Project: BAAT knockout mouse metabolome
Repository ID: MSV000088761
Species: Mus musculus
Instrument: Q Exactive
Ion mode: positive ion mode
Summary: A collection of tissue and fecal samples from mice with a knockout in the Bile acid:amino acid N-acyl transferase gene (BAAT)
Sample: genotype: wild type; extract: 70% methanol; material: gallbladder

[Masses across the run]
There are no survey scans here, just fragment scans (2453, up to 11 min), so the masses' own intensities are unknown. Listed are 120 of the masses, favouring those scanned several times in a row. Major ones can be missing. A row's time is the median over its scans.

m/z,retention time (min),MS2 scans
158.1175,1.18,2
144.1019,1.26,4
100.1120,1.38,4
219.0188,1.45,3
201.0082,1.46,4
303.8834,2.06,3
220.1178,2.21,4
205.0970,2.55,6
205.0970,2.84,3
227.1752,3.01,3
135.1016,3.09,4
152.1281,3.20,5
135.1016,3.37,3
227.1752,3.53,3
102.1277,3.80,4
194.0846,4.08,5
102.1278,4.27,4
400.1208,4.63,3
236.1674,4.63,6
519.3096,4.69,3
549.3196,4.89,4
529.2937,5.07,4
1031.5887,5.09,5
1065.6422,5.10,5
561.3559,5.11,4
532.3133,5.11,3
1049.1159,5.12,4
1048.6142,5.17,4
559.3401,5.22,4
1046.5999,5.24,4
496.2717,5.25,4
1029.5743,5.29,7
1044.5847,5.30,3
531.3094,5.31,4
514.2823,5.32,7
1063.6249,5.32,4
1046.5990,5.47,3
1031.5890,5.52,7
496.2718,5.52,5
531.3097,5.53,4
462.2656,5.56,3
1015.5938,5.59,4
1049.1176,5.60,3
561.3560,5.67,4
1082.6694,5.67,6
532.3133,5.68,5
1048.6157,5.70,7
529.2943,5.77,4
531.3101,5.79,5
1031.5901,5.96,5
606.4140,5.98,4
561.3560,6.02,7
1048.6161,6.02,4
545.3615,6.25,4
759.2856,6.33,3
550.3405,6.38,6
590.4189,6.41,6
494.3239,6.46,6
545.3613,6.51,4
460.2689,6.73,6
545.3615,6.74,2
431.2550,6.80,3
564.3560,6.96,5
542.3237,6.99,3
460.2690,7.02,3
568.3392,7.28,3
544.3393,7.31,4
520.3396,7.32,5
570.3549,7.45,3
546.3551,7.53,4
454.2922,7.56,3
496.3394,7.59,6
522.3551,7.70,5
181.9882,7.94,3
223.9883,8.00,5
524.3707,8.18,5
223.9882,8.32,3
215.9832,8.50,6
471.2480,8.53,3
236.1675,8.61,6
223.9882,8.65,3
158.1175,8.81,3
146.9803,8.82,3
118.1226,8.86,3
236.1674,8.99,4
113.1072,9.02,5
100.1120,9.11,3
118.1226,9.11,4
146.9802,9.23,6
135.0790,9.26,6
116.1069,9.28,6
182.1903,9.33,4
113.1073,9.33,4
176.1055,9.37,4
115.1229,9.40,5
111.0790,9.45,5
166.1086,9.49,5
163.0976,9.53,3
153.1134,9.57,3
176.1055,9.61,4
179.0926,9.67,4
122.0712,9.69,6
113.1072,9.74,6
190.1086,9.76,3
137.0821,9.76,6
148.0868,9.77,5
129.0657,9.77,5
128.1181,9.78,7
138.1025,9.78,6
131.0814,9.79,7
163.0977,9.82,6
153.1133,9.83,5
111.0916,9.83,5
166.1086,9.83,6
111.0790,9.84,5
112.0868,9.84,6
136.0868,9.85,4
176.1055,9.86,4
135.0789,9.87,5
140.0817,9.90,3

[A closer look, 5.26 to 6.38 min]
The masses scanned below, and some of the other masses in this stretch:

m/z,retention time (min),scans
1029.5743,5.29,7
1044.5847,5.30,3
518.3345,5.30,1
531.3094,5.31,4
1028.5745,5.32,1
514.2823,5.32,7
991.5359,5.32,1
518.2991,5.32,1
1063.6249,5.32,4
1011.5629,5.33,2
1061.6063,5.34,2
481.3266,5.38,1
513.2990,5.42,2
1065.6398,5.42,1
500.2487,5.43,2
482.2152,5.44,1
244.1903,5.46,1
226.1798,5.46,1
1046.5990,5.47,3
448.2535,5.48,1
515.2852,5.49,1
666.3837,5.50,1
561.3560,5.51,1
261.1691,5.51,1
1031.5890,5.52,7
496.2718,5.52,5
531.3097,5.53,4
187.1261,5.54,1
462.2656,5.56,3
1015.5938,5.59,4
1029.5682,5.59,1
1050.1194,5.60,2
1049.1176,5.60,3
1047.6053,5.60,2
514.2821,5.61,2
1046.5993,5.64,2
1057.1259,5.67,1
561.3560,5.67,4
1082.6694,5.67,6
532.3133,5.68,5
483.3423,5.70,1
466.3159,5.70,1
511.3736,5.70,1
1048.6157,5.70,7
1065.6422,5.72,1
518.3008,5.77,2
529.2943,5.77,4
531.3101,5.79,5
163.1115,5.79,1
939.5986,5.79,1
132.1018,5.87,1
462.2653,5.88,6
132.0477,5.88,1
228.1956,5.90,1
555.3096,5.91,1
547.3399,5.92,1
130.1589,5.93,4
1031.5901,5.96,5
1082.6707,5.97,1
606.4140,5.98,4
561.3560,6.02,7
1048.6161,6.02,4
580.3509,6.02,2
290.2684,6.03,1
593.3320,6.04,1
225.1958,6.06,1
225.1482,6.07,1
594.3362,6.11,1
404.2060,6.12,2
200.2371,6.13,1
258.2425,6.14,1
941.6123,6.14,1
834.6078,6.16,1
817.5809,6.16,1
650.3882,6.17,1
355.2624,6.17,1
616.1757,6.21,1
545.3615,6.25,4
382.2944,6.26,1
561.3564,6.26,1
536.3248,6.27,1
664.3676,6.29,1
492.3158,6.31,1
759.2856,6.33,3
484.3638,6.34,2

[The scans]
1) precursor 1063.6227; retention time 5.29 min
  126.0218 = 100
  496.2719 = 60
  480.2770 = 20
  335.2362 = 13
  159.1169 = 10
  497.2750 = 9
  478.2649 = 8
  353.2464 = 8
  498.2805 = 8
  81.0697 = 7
Low-mass fragments fit 159.1169 C12H15+, 81.0697 C6H9+. Formula: undetermined. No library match.

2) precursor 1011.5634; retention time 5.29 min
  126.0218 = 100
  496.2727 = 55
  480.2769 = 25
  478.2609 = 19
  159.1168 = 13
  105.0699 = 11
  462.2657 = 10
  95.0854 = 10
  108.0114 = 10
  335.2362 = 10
Low-mass fragments fit 159.1168 C12H15+, 105.0699 C8H9+, 95.0854 C7H11+. Formula: undetermined. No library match.

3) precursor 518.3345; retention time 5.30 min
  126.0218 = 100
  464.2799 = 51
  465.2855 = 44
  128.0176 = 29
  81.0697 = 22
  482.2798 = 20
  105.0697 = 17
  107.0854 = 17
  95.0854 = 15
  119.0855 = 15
Low-mass fragments fit 119.0855 C9H11+, 107.0854 C8H11+, 105.0697 C8H9+, 95.0854 C7H11+, 81.0697 C6H9+. Formula: undetermined. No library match.

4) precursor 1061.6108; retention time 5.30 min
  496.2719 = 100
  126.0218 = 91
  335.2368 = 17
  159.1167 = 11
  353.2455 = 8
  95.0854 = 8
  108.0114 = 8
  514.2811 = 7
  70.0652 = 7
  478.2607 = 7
Low-mass fragments fit 159.1167 C12H15+, 95.0854 C7H11+, 70.0652 C4H8N+. Formula: undetermined. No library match.

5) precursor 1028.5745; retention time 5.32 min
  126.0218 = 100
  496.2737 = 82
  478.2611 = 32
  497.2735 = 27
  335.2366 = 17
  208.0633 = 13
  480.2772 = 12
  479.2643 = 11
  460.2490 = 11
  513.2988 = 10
Formula: undetermined. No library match.

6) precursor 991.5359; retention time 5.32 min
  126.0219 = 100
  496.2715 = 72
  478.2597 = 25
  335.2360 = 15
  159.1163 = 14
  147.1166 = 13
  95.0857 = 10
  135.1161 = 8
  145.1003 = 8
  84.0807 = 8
Best ion formula, uncertain: C52H83N2O12S2+. Estimated probability 0.71.
Peak formulas, by exact mass: 84.0807 C5H10N+ | 95.0857 C7H11+ | 126.0219 C2H8NO3S+ | 135.1161 C10H15+ | 145.1003 C11H13+ | 147.1166 C11H15+ | 159.1163 C12H15+ | 496.2715 C26H42NO6S+

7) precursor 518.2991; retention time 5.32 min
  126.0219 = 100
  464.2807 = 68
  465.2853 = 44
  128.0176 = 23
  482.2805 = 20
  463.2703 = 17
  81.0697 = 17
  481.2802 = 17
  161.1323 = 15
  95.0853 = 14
Low-mass fragments fit 161.1323 C12H17+, 95.0853 C7H11+, 81.0697 C6H9+. Formula: undetermined. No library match.

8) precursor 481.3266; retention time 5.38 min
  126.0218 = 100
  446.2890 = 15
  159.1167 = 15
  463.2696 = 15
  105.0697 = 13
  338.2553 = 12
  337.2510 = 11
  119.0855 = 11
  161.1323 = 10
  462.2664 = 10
Best ion formula, uncertain: C26H45N2O6+. This ion alone may not settle the call. Estimated probability 0.80.
Peak formulas, by exact mass: 105.0697 C8H9+ | 119.0855 C9H11+ | 159.1167 C12H15+ | 161.1323 C12H17+ | 337.2510 C24H33O+ | 338.2553 C19H34N2O3+• | 446.2890 C26H40NO5+

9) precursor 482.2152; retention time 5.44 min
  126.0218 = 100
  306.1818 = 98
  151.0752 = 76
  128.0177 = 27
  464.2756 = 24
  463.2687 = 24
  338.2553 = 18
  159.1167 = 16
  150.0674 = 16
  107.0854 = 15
Low-mass fragments fit 159.1167 C12H15+, 107.0854 C8H11+. Formula: undetermined. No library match.

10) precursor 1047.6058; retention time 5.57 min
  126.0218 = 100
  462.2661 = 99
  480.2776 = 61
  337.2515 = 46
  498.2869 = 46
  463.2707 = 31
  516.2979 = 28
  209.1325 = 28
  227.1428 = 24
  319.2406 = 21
Formula: undetermined. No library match.

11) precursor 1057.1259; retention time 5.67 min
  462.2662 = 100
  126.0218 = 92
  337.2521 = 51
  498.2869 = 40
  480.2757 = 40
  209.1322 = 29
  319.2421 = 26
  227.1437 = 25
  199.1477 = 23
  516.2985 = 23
Formula: undetermined. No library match.

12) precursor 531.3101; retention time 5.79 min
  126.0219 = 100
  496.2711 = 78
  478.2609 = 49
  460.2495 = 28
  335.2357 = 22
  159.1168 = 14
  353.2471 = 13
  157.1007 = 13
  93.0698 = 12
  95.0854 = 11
Level 3: related to the [M+NH4]+ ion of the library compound, CC(CCC(=O)O)C1CCC2C3C(O)CC4CC(NCCS(=O)(=O)O)CCC4(C)C3CC(O)C12C, with -H2 (-2.0157 Da). Likely C26H43NO7S, observed as [M+NH4]+. Most simply two fewer hydrogens (one more ring or double bond), position undetermined. The formula is firmer than the structure.
Peak formulas, by exact mass: 93.0698 C7H9+ | 95.0854 C7H11+ | 126.0219 C2H8NO3S+ | 157.1007 C12H13+ | 159.1168 C12H15+ | 460.2495 C26H38NO4S+ | 478.2609 C26H40NO5S+ | 496.2711 C26H42NO6S+

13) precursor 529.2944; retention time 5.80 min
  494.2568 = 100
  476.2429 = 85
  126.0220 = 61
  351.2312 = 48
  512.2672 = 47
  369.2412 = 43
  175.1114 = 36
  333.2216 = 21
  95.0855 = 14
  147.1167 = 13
Ion C26H45N2O7S+, likely [M+NH4]+ of C26H41NO7S; structure open. Estimated probability 0.96. Likely class: Steroids and steroid derivatives.
Peak formulas, by exact mass: 95.0855 C7H11+ | 126.0220 C2H8NO3S+ | 147.1167 C11H15+ | 175.1114 C12H15O+ | 333.2216 C24H29O+ | 494.2568 C26H40NO6S+ | 512.2672 C26H42NO7S+

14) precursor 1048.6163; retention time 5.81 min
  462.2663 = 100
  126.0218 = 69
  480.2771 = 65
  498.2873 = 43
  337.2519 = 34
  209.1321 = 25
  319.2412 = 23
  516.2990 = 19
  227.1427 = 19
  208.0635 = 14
Ion formula C52H94N3O14S2+; adduct and structure open. This ion alone may not settle the call. Estimated probability 0.95.
Peak formulas, by exact mass: 126.0218 C2H8NO3S+ | 208.0635 C7H14NO4S+ | 227.1427 C16H19O+ | 480.2771 C26H42NO5S+ | 498.2873 C26H44NO6S+

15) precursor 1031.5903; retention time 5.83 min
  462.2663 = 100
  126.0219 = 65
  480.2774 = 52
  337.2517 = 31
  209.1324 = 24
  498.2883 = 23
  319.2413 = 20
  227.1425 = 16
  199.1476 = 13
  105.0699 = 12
Ion formula C52H91N2O14S2+; adduct and structure open. Estimated probability 1.00. Likely class: Steroids and steroid derivatives.
Peak formulas, by exact mass: 105.0699 C8H9+ | 126.0219 C2H8NO3S+ | 199.1476 C15H19+ | 227.1425 C16H19O+ | 462.2663 C26H40NO4S+ | 480.2774 C26H42NO5S+ | 498.2883 C26H44NO6S+

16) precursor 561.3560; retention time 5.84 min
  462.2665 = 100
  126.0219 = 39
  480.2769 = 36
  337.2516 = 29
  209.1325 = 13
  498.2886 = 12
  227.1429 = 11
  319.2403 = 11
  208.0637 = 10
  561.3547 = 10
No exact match. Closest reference: Taurocholic acid, CC(CCC(=O)NCCS(=O)(=O)O)C1CCC2C3C(O)CC4CC(O)CCC4(C)C3CC(O)C12C ([M+NH4]+ 533.3255), shifted by +28.0313 (+C2H4). Formula C28H49NO7S, [M+NH4]+. Treat the relationship as a lead only.
Peak formulas, by exact mass: 126.0219 C2H8NO3S+ | 208.0637 C7H14NO4S+ | 227.1429 C16H19O+ | 319.2403 C16H35N2O2S+ | 337.2516 C16H37N2O3S+ | 462.2665 C26H40NO4S+ | 480.2769 C26H42NO5S+ | 498.2886 C26H44NO6S+ | 561.3547 C28H53N2O7S+ precursor

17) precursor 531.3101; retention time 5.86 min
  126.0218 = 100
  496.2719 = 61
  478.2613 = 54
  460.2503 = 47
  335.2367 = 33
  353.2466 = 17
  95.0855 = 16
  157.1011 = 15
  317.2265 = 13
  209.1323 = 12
Level 3: related to the [M+NH4]+ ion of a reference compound, CC(CCC(=O)O)C1CCC2C3C(O)CC4CC(NCCS(=O)(=O)O)CCC4(C)C3CCC12C, with +O -H2 (+13.9793 Da). Formula C26H43NO7S, [M+NH4]+. Suggests CH2 oxidized to a carbonyl. Treat the relationship as a lead only.
Peak formulas, by exact mass: 95.0855 C7H11+ | 126.0218 C2H8NO3S+ | 460.2503 C26H38NO4S+ | 478.2613 C26H40NO5S+ | 496.2719 C26H42NO6S+

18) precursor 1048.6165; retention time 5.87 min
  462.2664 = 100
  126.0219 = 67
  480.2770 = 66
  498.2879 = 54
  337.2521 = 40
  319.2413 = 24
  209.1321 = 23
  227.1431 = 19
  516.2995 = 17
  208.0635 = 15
Ion formula C52H94N3O14S2+; adduct and structure open. This ion alone may not settle the call. Estimated probability 0.98.
Peak formulas, by exact mass: 126.0219 C2H8NO3S+ | 208.0635 C7H14NO4S+ | 227.1431 C16H19O+ | 480.2770 C26H42NO5S+ | 498.2879 C26H44NO6S+

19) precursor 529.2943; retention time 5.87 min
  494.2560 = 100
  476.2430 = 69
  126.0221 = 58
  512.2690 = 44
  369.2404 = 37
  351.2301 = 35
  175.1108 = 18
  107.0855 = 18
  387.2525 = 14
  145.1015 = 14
Ion C26H45N2O7S+, likely [M+NH4]+ of C26H41NO7S; structure open. Estimated probability 0.95.
Peak formulas, by exact mass: 107.0855 C8H11+ | 126.0221 C2H8NO3S+ | 145.1015 C11H13+ | 175.1108 C12H15O+ | 351.2301 C16H35N2O4S+ | 369.2404 C16H37N2O5S+ | 387.2525 C24H35O4+ | 494.2560 C26H40NO6S+

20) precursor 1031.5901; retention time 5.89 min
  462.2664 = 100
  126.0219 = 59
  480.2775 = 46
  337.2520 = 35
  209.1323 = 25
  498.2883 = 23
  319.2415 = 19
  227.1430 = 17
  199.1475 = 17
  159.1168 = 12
Ion formula C52H91N2O14S2+; adduct and structure open. Estimated probability 1.00.
Peak formulas, by exact mass: 126.0219 C2H8NO3S+ | 159.1168 C12H15+ | 199.1475 C15H19+ | 227.1430 C16H19O+ | 462.2664 C26H40NO4S+ | 480.2775 C26H42NO5S+ | 498.2883 C26H44NO6S+

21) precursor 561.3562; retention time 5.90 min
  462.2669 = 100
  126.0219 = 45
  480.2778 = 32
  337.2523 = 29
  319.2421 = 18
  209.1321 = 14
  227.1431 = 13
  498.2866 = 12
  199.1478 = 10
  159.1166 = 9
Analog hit: Taurocholic acid | CC(CCC(=O)NCCS(=O)(=O)O)C1CCC2C3C(O)CC4CC(O)CCC4(C)C3CC(O)C12C | [M+NH4]+ | delta +28.0313 | +C2H4. That gives C28H49NO7S ([M+NH4]+). The scaffold is a hypothesis.
Peak formulas, by exact mass: 126.0219 C2H8NO3S+ | 159.1166 C12H15+ | 199.1478 C15H19+ | 227.1431 C16H19O+ | 319.2421 C16H35N2O2S+ | 337.2523 C16H37N2O3S+ | 462.2669 C26H40NO4S+ | 480.2778 C26H42NO5S+ | 498.2866 C26H44NO6S+

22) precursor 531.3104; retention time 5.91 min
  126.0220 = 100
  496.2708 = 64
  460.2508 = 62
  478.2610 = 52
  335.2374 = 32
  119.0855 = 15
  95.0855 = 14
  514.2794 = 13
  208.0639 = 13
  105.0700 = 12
Level 3: related to the [M+NH4]+ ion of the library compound, CC(CCC(=O)O)C1CCC2C3C(O)CC4CC(NCCS(=O)(=O)O)CCC4(C)C3CCC12C, with +O -H2 (+13.9793 Da). So [M+NH4]+ of C26H43NO7S. Most simply CH2 oxidized to a carbonyl, position undetermined. The link is tentative.
Peak formulas, by exact mass: 95.0855 C7H11+ | 105.0700 C8H9+ | 119.0855 C9H11+ | 126.0220 C2H8NO3S+ | 335.2374 C24H31O+ | 460.2508 C26H38NO4S+ | 478.2610 C26H40NO5S+ | 496.2708 C26H42NO6S+

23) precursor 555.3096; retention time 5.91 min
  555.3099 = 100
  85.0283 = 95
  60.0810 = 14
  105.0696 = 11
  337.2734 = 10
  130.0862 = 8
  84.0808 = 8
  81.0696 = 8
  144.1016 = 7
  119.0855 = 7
Low-mass fragments fit 144.1016 C7H14NO2+, 130.0862 C6H12NO2+, 119.0855 C9H11+, 105.0696 C8H9+, 85.0283 C4H5O2+, 84.0808 C5H10N+, 81.0696 C6H9+, 60.0810 C3H10N+. Possible markers: 85.0283 (the acylcarnitine marker). Candidate ion formulas, none certain: C28H47N2O7S+, score 0.43. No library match.

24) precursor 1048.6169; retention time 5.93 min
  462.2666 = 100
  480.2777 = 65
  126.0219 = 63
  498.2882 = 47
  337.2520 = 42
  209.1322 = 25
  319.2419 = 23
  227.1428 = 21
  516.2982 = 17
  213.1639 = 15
Ion formula C52H94N3O14S2+; adduct and structure open. This ion alone may not settle the call. Estimated probability 0.97.
Peak formulas, by exact mass: 126.0219 C2H8NO3S+ | 213.1639 C16H21+ | 227.1428 C16H19O+ | 480.2777 C26H42NO5S+ | 516.2982 C26H46NO7S+

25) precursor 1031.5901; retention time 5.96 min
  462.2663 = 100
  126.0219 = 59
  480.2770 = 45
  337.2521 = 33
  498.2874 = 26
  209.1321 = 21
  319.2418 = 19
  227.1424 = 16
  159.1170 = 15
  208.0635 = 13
Ion formula C52H91N2O14S2+; adduct and structure open. Estimated probability 1.00.
Peak formulas, by exact mass: 126.0219 C2H8NO3S+ | 159.1170 C12H15+ | 208.0635 C7H14NO4S+ | 227.1424 C16H19O+ | 462.2663 C26H40NO4S+ | 480.2770 C26H42NO5S+ | 498.2874 C26H44NO6S+

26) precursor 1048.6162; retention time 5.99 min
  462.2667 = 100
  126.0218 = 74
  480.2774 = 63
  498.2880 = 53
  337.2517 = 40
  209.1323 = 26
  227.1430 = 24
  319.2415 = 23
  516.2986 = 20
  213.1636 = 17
Ion formula C52H94N3O14S2+; adduct and structure open. This ion alone may not settle the call. Estimated probability 0.98.
Peak formulas, by exact mass: 126.0218 C2H8NO3S+ | 213.1636 C16H21+ | 227.1430 C16H19O+ | 480.2774 C26H42NO5S+ | 498.2880 C26H44NO6S+

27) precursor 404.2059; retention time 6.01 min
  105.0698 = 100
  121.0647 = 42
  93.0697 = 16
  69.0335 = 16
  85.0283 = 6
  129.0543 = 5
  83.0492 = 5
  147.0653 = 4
Ion C22H30NO6+, likely [M+NH4]+ of C22H26O6; structure open. Estimated probability 0.97.
Candidates for C22H26O6 [M+NH4]+, with the chance of each: Cc1ccc(C2OC3COC(c4ccc(C)cc4)OC3C(C(O)CO)O2)cc1: 0.47 | Cc1ccc(C2OCC(C(O)C(O)C3COC(c4ccc(C)cc4)O3)O2)cc1: 0.09 | Cc1ccccc1C1OC2COC(c3ccccc3C)OC2C(C(O)CO)O1: 0.04 | Cc1ccc(C2OCC(C3OC(c4ccc(C)cc4)OC3C(O)CO)O2)cc1: 0.03 | not listed: 0.37
Peak formulas, by exact mass: 69.0335 C4H5O+ | 83.0492 C5H7O+ | 85.0283 C4H5O2+ | 93.0697 C7H9+ | 105.0698 C8H9+ | 121.0647 C8H9O+ | 129.0543 C6H9O3+ | 147.0653 C6H11O4+

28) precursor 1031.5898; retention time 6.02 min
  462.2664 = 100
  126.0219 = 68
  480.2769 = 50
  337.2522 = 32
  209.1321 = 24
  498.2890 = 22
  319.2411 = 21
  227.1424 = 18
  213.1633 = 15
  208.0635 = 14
Ion formula C52H91N2O14S2+; adduct and structure open. Estimated probability 1.00.
Peak formulas, by exact mass: 126.0219 C2H8NO3S+ | 208.0635 C7H14NO4S+ | 213.1633 C16H21+ | 227.1424 C16H19O+ | 462.2664 C26H40NO4S+ | 480.2769 C26H42NO5S+

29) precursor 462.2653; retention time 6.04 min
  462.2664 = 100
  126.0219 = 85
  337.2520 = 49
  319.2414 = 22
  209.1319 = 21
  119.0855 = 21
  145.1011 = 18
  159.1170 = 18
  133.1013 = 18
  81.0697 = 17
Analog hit: Taurocholic acid | CC(CCC(=O)NCCS(=O)(=O)O)C1CCC2C3C(O)CC4CC(O)CCC4(C)C3CC(O)C12C | [M+H-2H2O]+ | delta -18.0106 | -H2O. That gives C26H40NO4S+. Treat the relationship as a lead only.
Peak formulas, by exact mass: 81.0697 C6H9+ | 119.0855 C9H11+ | 126.0219 C2H8NO3S+ | 133.1013 C10H13+ | 145.1011 C11H13+ | 159.1170 C12H15+ | 209.1319 C16H17+ | 319.2414 C24H31+ | 337.2520 C24H33O+ | 462.2664 C26H40NO4S+ precursor

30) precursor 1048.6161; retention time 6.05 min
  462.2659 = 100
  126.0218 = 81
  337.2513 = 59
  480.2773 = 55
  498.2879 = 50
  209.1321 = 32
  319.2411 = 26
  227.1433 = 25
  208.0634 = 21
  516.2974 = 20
Ion formula C52H94N3O14S2+; adduct and structure open. This ion alone may not settle the call. Estimated probability 0.98.
Peak formulas, by exact mass: 126.0218 C2H8NO3S+ | 208.0634 C7H14NO4S+ | 227.1433 C16H19O+ | 480.2773 C26H42NO5S+ | 498.2879 C26H44NO6S+

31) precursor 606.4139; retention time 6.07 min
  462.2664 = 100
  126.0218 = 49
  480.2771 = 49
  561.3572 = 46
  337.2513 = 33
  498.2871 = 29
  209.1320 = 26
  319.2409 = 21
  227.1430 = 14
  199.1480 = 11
Precursor loses C2H7N to 561.3572. Formula: undetermined. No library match.

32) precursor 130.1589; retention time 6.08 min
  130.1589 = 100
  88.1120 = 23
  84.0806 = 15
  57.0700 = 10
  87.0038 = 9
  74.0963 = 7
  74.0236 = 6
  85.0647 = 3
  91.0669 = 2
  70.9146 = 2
Ion formula C8H20N+; adduct and structure open. Estimated probability 0.99. Likely class: Organonitrogen compounds.
Peak formulas, by exact mass: 57.0700 C4H9+ | 74.0963 C4H12N+ | 88.1120 C5H14N+ | 130.1589 C8H20N+ precursor

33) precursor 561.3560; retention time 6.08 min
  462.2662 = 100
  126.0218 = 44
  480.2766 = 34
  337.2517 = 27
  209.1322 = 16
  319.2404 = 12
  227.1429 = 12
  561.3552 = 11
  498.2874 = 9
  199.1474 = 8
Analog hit: Taurocholic acid | CC(CCC(=O)NCCS(=O)(=O)O)C1CCC2C3C(O)CC4CC(O)CCC4(C)C3CC(O)C12C | [M+NH4]+ | delta +28.0313 | +C2H4. That gives C28H49NO7S ([M+NH4]+). The formula is firmer than the structure.
Peak formulas, by exact mass: 126.0218 C2H8NO3S+ | 199.1474 C15H19+ | 227.1429 C16H19O+ | 319.2404 C16H35N2O2S+ | 337.2517 C16H37N2O3S+ | 462.2662 C26H40NO4S+ | 480.2766 C26H42NO5S+ | 498.2874 C26H44NO6S+ | 561.3552 C28H53N2O7S+ precursor

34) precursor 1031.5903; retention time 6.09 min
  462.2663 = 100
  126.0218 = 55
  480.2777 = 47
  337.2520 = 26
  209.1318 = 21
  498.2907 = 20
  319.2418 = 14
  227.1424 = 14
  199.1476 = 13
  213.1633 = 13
Ion formula C52H91N2O14S2+; adduct and structure open. Estimated probability 1.00. Likely class: Steroids and steroid derivatives.
Peak formulas, by exact mass: 126.0218 C2H8NO3S+ | 199.1476 C15H19+ | 213.1633 C16H21+ | 227.1424 C16H19O+ | 462.2663 C26H40NO4S+ | 480.2777 C26H42NO5S+

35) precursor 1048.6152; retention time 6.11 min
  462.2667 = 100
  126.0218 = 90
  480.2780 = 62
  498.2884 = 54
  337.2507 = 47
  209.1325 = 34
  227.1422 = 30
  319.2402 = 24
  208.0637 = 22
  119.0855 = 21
Ion formula C52H94N3O14S2+; adduct and structure open. This ion alone may not settle the call. Estimated probability 0.97.
Peak formulas, by exact mass: 119.0855 C9H11+ | 126.0218 C2H8NO3S+ | 208.0637 C7H14NO4S+ | 227.1422 C16H19O+ | 319.2402 C16H35N2O2S+ | 480.2780 C26H42NO5S+

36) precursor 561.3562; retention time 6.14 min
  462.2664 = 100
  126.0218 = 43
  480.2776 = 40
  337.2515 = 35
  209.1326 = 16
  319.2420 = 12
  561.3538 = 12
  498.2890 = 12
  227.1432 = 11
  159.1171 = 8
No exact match. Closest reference: Taurocholic acid, CC(CCC(=O)NCCS(=O)(=O)O)C1CCC2C3C(O)CC4CC(O)CCC4(C)C3CC(O)C12C ([M+NH4]+ 533.3255), shifted by +28.0313 (+C2H4). Ion C28H53N2O7S+, neutral C28H49NO7S. The formula is firmer than the structure.
Peak formulas, by exact mass: 126.0218 C2H8NO3S+ | 159.1171 C12H15+ | 227.1432 C16H19O+ | 319.2420 C16H35N2O2S+ | 337.2515 C16H37N2O3S+ | 462.2664 C26H40NO4S+ | 480.2776 C26H42NO5S+ | 498.2890 C26H44NO6S+ | 561.3538 C28H53N2O7S+ precursor

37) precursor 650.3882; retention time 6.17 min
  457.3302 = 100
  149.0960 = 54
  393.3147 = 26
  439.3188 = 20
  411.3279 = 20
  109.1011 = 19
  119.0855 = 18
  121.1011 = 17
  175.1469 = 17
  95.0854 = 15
Ion C35H56NO10+, likely [M+NH4]+ of C35H52O10; structure open. Estimated probability 0.93.
Peak formulas, by exact mass: 95.0854 C7H11+ | 109.1011 C8H13+ | 119.0855 C9H11+ | 121.1011 C9H13+ | 149.0960 C10H13O+ | 393.3147 C28H41O+ | 439.3188 C29H43O3+ | 457.3302 C29H45O4+

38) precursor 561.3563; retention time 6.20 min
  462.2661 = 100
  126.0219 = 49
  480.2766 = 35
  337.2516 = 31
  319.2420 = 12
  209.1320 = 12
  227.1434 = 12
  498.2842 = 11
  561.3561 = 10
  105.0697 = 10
Level 3: related to the [M+NH4]+ ion of Taurocholic acid, CC(CCC(=O)NCCS(=O)(=O)O)C1CCC2C3C(O)CC4CC(O)CCC4(C)C3CC(O)C12C, with +C2H4 (+28.0313 Da). That gives C28H49NO7S ([M+NH4]+). The scaffold is a hypothesis.
Peak formulas, by exact mass: 105.0697 C8H9+ | 126.0219 C2H8NO3S+ | 227.1434 C16H19O+ | 319.2420 C16H35N2O2S+ | 337.2516 C16H37N2O3S+ | 462.2661 C26H40NO4S+ | 480.2766 C26H42NO5S+ | 561.3561 C28H53N2O7S+ precursor

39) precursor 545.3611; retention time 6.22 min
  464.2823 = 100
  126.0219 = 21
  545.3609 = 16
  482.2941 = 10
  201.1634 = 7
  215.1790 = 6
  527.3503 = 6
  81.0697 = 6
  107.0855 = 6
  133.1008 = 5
Ion formula C28H53N2O6S+; adduct and structure open. Estimated probability 0.93. Likely class: Steroids and steroid derivatives.
Peak formulas, by exact mass: 81.0697 C6H9+ | 107.0855 C8H11+ | 126.0219 C2H8NO3S+ | 133.1008 C10H13+ | 201.1634 C15H21+ | 215.1790 C16H23+ | 464.2823 C26H42NO4S+ | 482.2941 C26H44NO5S+ | 527.3503 C28H51N2O5S+ | 545.3609 C28H53N2O6S+ precursor

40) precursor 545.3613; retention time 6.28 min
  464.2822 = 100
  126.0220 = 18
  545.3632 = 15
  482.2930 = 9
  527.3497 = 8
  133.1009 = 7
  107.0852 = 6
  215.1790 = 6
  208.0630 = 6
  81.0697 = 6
Ion formula C28H53N2O6S+; adduct and structure open. Estimated probability 0.93. Likely class: Steroids and steroid derivatives.
Peak formulas, by exact mass: 81.0697 C6H9+ | 107.0852 C8H11+ | 126.0220 C2H8NO3S+ | 133.1009 C10H13+ | 208.0630 C7H14NO4S+ | 215.1790 C16H23+ | 464.2822 C26H42NO4S+ | 482.2930 C26H44NO5S+ | 527.3497 C28H51N2O5S+ | 545.3632 C28H53N2O6S+ precursor

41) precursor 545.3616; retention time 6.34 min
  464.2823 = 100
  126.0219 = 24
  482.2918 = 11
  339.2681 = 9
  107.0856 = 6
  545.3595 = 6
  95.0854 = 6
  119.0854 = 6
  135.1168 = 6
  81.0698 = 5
Ion C28H53N2O6S+, likely [M+NH4]+ of C28H49NO6S; structure open. Estimated probability 0.93. Likely class: Steroids and steroid derivatives.
Candidates for C28H49NO6S [M+NH4]+, with the chance of each: CCOC1CCC2(C)C(C1)CC(O)C1C2CCC2(C)C(C(C)CCC(=O)NCCS(=O)(=O)O)CCC12: 0.07 | CCOC1CC2CC(O)CCC2(C)C2CCC3(C)C(C(C)CCC(=O)NCCS(=O)(=O)O)CCC3C12: 0.06 | CCOS(=O)(=O)CCNC(=O)CCC(C)C1CCC2C3C(O)CC4CC(O)CCC4(C)C3CCC12C: 0.05 | COC1CCC2(C)C(C1)CC(OC)C1C2CCC2(C)C(C(C)CCC(=O)NCCS(=O)(=O)O)CCC12: 0.03 | not listed: 0.79
Peak formulas, by exact mass: 81.0698 C6H9+ | 95.0854 C7H11+ | 107.0856 C8H11+ | 119.0854 C9H11+ | 126.0219 C2H8NO3S+ | 135.1168 C10H15+ | 464.2823 C26H42NO4S+ | 482.2918 C26H44NO5S+ | 545.3595 C28H53N2O6S+ precursor

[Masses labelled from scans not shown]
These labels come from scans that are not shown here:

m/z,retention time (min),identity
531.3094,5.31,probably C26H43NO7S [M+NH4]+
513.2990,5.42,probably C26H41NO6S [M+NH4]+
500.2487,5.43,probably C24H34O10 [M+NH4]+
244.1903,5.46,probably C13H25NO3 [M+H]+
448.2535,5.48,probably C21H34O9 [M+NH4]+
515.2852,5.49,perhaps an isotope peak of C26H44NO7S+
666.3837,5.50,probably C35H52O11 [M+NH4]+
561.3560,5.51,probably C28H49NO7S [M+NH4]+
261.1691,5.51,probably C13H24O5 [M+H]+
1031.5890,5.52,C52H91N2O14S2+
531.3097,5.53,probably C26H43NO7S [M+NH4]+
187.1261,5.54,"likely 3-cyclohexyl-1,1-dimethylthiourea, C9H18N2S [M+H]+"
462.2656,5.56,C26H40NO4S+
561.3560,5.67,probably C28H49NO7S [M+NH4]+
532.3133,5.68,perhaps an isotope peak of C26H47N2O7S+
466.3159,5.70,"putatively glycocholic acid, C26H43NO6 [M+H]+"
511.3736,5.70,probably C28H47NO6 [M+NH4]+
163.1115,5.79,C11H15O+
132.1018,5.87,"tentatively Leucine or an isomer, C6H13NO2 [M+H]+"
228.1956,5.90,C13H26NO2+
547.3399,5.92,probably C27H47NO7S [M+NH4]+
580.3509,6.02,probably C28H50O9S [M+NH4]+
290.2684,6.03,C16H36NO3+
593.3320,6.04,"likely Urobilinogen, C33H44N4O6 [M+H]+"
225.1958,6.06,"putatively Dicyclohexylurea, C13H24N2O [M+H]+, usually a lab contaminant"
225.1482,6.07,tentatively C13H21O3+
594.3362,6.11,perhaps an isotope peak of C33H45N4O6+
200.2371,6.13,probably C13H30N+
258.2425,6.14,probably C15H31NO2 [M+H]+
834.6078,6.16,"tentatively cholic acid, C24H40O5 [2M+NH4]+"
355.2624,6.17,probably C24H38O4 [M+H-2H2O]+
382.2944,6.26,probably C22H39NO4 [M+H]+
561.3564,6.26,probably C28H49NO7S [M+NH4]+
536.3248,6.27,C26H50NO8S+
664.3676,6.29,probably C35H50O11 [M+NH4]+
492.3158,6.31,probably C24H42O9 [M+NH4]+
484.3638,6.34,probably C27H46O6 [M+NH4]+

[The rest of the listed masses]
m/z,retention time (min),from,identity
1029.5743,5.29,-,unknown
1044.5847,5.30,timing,probably [2M+NH4]+ of the molecule that gives 531.3094 (C26H43NO7S)
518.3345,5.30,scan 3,unknown
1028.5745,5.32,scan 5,unknown
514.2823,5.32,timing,probably [M+H]+ of the molecule that gives 531.3094 (C26H43NO7S)
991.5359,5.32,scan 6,tentatively C52H83N2O12S2+
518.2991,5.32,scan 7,unknown
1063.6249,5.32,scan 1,unknown
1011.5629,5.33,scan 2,unknown
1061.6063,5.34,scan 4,unknown
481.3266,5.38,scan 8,tentatively C26H45N2O6+
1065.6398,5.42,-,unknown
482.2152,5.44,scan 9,unknown
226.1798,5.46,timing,probably [M+H-H2O]+ of the molecule that gives 244.1903 (C13H25NO3)
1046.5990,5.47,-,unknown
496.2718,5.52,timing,probably [M+H-H2O]+ of the molecule that gives 531.3097 (C26H43NO7S)
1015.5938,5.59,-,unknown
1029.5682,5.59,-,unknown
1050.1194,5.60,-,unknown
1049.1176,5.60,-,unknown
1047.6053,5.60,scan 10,unknown
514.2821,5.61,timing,probably [M+H]+ of the molecule that gives 531.3097 (C26H43NO7S)
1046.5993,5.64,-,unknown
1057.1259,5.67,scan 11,unknown
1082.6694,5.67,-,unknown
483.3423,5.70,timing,probably [M+NH4]+ of the molecule that gives 466.3159 (putatively glycocholic acid)
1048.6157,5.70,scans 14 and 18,probably C52H94N3O14S2+
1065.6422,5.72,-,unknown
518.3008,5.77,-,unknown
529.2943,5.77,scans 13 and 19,probably C26H41NO7S [M+NH4]+
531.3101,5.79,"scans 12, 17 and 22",probably C26H43NO7S [M+NH4]+
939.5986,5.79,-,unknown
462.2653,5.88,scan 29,C26H40NO4S+
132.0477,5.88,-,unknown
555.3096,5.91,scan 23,unknown
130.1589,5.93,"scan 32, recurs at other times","C8H20N+ (perhaps background, or a peak's tail)"
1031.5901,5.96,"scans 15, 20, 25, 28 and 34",C52H91N2O14S2+
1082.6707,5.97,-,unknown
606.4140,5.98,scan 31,unknown
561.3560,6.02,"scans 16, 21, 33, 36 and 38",probably C28H49NO7S [M+NH4]+
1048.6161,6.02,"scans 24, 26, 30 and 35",probably C52H94N3O14S2+
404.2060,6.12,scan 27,probably C22H26O6 [M+NH4]+
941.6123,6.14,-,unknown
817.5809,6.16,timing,probably [2M+H]+ of the molecule that gives 834.6078 (tentatively cholic acid)
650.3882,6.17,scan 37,probably C35H52O10 [M+NH4]+
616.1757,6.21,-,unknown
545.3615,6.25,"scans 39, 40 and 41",probably C28H49NO6S [M+NH4]+
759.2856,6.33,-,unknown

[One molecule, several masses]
- At 5.31 min, 3 masses probably come from one molecule, C26H43NO7S: 531.3094 [M+NH4]+, 514.2823 [M+H]+ and 1044.5847 [2M+NH4]+.
- At 5.46 min, 2 masses probably come from one molecule, C13H25NO3: 244.1903 [M+H]+ and 226.1798 [M+H-H2O]+.
- At 5.53 min, 3 masses probably come from one molecule, C26H43NO7S: 531.3097 [M+NH4]+, 514.2821 [M+H]+ and 496.2718 [M+H-H2O]+.
- At 5.70 min, 2 masses probably come from one molecule, putatively glycocholic acid (C26H43NO6): 466.3159 [M+H]+ and 483.3423 [M+NH4]+.
- At 6.16 min, 2 masses probably come from one molecule, tentatively cholic acid (C24H40O5): 834.6078 [2M+NH4]+ and 817.5809 [2M+H]+.